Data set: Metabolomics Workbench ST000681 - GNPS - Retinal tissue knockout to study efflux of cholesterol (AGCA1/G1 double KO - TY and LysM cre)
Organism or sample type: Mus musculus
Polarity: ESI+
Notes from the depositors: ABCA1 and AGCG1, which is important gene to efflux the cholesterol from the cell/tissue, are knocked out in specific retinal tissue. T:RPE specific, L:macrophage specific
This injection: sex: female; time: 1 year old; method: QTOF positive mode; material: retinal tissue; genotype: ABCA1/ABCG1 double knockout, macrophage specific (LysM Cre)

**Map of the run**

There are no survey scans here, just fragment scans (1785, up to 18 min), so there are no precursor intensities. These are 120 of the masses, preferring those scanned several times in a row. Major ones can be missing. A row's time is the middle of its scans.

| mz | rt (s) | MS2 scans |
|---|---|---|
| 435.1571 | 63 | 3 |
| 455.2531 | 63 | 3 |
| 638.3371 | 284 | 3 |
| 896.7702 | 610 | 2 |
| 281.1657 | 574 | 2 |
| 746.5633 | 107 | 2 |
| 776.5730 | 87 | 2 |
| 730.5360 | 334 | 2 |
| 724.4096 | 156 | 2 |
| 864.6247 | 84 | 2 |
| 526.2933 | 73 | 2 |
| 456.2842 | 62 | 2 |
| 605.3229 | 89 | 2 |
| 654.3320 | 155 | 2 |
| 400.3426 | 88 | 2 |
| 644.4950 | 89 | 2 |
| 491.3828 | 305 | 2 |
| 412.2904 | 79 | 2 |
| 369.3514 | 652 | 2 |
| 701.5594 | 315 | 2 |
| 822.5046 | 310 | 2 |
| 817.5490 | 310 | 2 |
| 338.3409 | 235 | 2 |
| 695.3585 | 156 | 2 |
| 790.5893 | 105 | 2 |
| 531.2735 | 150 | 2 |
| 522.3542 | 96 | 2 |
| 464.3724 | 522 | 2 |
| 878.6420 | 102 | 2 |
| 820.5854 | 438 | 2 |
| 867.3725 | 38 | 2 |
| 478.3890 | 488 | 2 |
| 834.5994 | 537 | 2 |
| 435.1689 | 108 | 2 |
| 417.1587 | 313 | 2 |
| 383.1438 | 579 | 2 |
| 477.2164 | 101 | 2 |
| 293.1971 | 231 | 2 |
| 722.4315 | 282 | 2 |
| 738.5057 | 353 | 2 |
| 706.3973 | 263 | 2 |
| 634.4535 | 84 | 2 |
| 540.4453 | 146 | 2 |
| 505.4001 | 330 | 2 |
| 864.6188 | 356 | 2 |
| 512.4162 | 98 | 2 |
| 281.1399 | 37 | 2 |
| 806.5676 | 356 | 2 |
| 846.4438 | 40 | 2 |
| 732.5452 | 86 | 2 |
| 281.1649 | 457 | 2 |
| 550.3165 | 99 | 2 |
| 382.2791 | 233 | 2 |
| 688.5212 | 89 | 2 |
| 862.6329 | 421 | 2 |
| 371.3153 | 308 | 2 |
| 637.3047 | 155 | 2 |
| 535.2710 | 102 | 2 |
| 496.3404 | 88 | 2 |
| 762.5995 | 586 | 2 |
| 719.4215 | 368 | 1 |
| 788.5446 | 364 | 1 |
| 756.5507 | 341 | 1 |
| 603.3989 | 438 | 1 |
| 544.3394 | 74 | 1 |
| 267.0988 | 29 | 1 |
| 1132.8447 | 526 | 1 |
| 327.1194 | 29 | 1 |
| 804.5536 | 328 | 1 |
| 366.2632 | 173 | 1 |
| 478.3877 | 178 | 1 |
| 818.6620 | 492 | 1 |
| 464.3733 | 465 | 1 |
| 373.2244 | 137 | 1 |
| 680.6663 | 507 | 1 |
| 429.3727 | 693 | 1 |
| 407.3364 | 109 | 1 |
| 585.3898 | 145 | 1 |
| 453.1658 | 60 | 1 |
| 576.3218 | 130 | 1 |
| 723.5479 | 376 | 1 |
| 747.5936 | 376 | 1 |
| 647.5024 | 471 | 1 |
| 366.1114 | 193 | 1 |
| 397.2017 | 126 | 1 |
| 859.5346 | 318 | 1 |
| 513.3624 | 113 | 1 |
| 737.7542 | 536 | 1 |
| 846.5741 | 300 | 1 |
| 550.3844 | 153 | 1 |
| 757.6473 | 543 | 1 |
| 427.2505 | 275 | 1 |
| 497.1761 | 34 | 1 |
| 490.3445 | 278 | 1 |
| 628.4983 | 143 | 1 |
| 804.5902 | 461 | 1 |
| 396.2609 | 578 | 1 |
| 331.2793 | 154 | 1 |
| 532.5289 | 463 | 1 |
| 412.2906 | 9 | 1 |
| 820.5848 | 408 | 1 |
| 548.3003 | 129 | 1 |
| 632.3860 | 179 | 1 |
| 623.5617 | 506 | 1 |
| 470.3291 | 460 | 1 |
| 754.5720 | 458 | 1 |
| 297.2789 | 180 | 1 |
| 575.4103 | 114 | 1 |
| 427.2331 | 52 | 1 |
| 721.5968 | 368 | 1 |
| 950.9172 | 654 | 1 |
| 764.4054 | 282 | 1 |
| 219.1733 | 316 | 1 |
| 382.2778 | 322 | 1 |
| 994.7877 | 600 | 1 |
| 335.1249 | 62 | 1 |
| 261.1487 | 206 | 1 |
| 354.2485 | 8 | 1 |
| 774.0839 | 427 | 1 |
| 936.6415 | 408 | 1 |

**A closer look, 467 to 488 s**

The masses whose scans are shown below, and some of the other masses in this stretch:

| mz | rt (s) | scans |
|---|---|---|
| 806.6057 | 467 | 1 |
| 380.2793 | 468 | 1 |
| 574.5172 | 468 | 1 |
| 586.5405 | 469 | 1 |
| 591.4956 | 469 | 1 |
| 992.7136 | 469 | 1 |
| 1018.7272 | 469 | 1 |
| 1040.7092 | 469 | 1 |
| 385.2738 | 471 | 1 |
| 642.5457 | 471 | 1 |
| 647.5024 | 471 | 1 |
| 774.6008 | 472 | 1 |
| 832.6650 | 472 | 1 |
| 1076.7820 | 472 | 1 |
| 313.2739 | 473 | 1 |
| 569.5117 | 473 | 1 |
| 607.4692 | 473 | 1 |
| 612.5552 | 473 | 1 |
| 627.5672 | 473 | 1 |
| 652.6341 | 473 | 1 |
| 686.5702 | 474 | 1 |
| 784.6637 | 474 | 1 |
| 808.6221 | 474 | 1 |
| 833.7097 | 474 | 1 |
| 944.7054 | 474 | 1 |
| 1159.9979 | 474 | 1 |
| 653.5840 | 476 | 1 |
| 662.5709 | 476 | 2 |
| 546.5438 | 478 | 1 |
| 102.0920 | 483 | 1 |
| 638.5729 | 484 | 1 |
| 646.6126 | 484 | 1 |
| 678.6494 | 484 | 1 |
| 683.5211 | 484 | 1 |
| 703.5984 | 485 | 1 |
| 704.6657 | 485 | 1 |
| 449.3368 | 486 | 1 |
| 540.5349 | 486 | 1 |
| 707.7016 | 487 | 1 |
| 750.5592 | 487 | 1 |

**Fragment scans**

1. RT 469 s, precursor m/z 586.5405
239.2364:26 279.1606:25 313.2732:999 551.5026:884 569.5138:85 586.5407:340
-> Peaks explained: 569.5138 C35H69O5+, 551.5026 C35H67O4+, 313.2732 C19H37O3+. The fragments point to diacylglycerol: DG 16:0_16:0, C35H68O5, [M+NH4]+. The spectrum gives chain length, not branching or attachment site.

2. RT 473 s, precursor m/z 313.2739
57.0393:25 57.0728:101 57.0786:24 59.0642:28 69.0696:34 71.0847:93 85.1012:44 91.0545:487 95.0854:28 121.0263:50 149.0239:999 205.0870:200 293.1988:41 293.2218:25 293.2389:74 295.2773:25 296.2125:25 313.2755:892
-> Assigned product ions: 91.0545 C7H7+, 71.0847 C5H11+. The ion is C19H37O3+. Possibly formed in the source.

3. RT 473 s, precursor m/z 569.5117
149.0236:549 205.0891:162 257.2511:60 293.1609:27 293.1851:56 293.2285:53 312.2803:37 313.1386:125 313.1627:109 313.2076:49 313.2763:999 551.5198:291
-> Appears at about the same time as scan 1, and the two masses fit one molecule, C35H68O5, as [M+NH4]+ there and [M+H]+ here. The ion is then C35H69O5+.

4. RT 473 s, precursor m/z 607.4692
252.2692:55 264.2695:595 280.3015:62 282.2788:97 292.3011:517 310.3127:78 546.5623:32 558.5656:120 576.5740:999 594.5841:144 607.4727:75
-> Elutes with scan 1, and the two masses fit one molecule, C35H68O5, as [M+NH4]+ there and [M+K]+ here. The ion is then C35H68KO5+.

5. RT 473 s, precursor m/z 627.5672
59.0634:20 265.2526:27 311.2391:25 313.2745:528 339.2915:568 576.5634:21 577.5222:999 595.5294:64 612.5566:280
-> The ion is C37H75N2O5+. Another ion of the same compound would help confirm this.

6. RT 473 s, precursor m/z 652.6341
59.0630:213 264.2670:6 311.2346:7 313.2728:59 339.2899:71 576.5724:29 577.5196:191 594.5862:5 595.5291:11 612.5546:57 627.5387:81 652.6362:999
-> Likely inorganic or metal-containing ion. A better scan would help confirm this. (p = 0.77)

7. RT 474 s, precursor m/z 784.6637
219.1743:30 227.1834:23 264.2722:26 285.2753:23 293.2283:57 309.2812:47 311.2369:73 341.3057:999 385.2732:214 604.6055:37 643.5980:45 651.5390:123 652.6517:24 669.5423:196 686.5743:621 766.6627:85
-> Likely the lipid HexCer 40:1;O2 (C46H89NO8, [M+H]+). A better scan would help confirm this. (p = 0.72)

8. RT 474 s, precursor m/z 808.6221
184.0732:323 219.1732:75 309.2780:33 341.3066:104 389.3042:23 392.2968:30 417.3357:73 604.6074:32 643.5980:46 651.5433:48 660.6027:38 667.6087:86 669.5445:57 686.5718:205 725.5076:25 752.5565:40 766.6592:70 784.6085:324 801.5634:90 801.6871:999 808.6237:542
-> Assigned ions: 219.1732 C15H23O+, 184.0732 C5H15NO4P+. Tentative composition C47H87NO7P+. Much of the strong signal is not assigned to this ion.

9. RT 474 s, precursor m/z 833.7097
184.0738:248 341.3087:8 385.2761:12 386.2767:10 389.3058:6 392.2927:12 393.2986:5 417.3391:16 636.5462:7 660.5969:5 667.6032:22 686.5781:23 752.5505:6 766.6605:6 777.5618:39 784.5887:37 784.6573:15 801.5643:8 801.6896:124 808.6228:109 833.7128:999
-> Assigned ions: 784.6573 C46H91NO6P+, 667.6032 C45H79O3+, 184.0738 C5H15NO4P+. Likely formula C47H97N2O7P ([M+H]+, ion C47H98N2O7P+).

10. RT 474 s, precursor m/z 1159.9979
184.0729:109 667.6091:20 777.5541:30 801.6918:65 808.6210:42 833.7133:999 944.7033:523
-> Tentative composition C70H136NaO10+. Another ion of the same compound would help confirm this.

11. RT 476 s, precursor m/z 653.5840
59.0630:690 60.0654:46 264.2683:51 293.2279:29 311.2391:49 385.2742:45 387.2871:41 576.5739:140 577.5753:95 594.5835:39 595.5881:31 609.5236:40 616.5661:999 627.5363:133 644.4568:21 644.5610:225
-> Likely inorganic or metal-containing ion. (p = 0.80)

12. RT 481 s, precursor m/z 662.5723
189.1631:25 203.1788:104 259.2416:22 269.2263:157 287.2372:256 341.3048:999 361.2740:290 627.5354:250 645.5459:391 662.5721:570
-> Fragments: 645.5459 C41H73O5+, 627.5354 C41H71O4+, 361.2740 C23H37O3+, 341.3048 C21H41O3+, 287.2372 C20H31O+, 269.2263 C20H29+. The fragments point to diacylglycerol: DG 18:0_20:4, C41H72O5, [M+NH4]+.

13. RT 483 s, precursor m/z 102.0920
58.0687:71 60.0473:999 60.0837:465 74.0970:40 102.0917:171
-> Tentative composition C5H12NO+.

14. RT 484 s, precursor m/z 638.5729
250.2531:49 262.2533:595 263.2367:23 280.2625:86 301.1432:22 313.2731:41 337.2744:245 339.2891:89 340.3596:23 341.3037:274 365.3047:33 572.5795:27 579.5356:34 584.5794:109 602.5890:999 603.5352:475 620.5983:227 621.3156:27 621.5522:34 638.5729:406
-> Losses from the precursor: H2O + NH3 to 603.5352. Assigned ions: 603.5352 C39H71O4+, 341.3037 C21H41O3+, 262.2533 C18H32N+. The ion is C39H76NO5+. (p = 1.00) Class: Glycerolipids.

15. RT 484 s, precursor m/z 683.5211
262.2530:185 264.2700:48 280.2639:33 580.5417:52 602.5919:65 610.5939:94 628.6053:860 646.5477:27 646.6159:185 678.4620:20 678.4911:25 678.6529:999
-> Tentative composition C38H71N2O8+. Much of the strong signal is not assigned to this ion.

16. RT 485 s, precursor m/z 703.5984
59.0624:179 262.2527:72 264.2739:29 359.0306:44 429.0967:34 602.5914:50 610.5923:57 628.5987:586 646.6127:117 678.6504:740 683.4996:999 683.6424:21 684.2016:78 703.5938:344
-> The ion is C43H79N2O5+. Another ion of the same compound would help confirm this. Much of the strong signal is not assigned to this ion.

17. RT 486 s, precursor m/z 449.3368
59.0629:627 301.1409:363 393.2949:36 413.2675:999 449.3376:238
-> Tentative composition C31H46P+. Possibly formed in the source. Much of the strong signal is not assigned to this ion.

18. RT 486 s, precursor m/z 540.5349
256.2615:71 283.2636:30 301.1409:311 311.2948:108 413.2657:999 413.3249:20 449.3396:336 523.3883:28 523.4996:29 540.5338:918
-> Tentative composition C34H70NO3+. A better scan would help confirm this. Much of the strong signal is not assigned to this ion.

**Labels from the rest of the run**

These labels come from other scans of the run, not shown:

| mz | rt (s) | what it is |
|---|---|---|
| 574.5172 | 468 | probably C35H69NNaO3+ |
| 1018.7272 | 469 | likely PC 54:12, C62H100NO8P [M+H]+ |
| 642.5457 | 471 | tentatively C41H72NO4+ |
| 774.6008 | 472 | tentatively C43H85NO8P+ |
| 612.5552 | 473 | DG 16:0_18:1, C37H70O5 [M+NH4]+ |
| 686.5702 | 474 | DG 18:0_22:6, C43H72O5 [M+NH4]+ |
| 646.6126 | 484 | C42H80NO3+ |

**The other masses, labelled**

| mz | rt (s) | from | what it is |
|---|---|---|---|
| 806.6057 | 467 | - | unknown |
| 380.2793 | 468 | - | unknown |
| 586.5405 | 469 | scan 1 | DG 16:0_16:0, C35H68O5 [M+NH4]+ |
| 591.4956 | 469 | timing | probably [M+Na]+ of the molecule that gives 586.5405 (DG 16:0_16:0) |
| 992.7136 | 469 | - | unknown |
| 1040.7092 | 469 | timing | probably [M+Na]+ of the molecule that gives 1018.7272 (likely PC 54:12) |
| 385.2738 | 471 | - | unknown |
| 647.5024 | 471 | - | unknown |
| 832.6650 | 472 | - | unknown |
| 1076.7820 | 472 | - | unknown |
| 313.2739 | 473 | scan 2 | probably C19H37O3+ |
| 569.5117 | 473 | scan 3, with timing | probably [M+H]+ of the molecule that gives 586.5405 (DG 16:0_16:0) |
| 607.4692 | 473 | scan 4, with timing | probably [M+K]+ of the molecule that gives 586.5405 (DG 16:0_16:0) |
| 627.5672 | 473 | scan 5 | probably C37H75N2O5+ |
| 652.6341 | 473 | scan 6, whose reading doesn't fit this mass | unknown |
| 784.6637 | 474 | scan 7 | likely HexCer 40:1;O2, C46H89NO8 [M+H]+ |
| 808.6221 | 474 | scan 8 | tentatively C47H87NO7P+ (the spectrum may be mixed) |
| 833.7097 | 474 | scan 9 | probably C47H97N2O7P [M+H]+ |
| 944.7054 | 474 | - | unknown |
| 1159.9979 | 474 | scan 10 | tentatively C70H136NaO10+ |
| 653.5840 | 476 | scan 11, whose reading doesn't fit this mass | unknown |
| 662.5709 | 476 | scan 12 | DG 18:0_20:4, C41H72O5 [M+NH4]+ |
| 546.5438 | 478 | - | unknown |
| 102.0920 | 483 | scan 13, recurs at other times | tentatively C5H12NO+ (perhaps background, or a peak's tail) |
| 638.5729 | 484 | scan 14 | C39H76NO5+ |
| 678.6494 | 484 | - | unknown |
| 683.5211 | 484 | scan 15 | tentatively C38H71N2O8+ (the spectrum may be mixed) |
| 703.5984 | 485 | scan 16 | probably C43H79N2O5+ (the spectrum may be mixed) |
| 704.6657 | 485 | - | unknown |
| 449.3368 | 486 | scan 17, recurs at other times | tentatively C31H46P+ (the spectrum may be mixed) (perhaps background, or a peak's tail) |
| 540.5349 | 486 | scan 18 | tentatively C34H70NO3+ (the spectrum may be mixed) |
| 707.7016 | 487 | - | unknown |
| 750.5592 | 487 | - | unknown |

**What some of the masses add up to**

- At 469 s, 4 masses probably come from one molecule, DG 16:0_16:0 (C35H68O5): 586.5405 [M+NH4]+, 569.5117 [M+H]+, 591.4956 [M+Na]+ and 607.4692 [M+K]+.
- At 469 s, 2 masses probably come from one molecule, likely PC 54:12 (C62H100NO8P): 1018.7272 [M+H]+ and 1040.7092 [M+Na]+.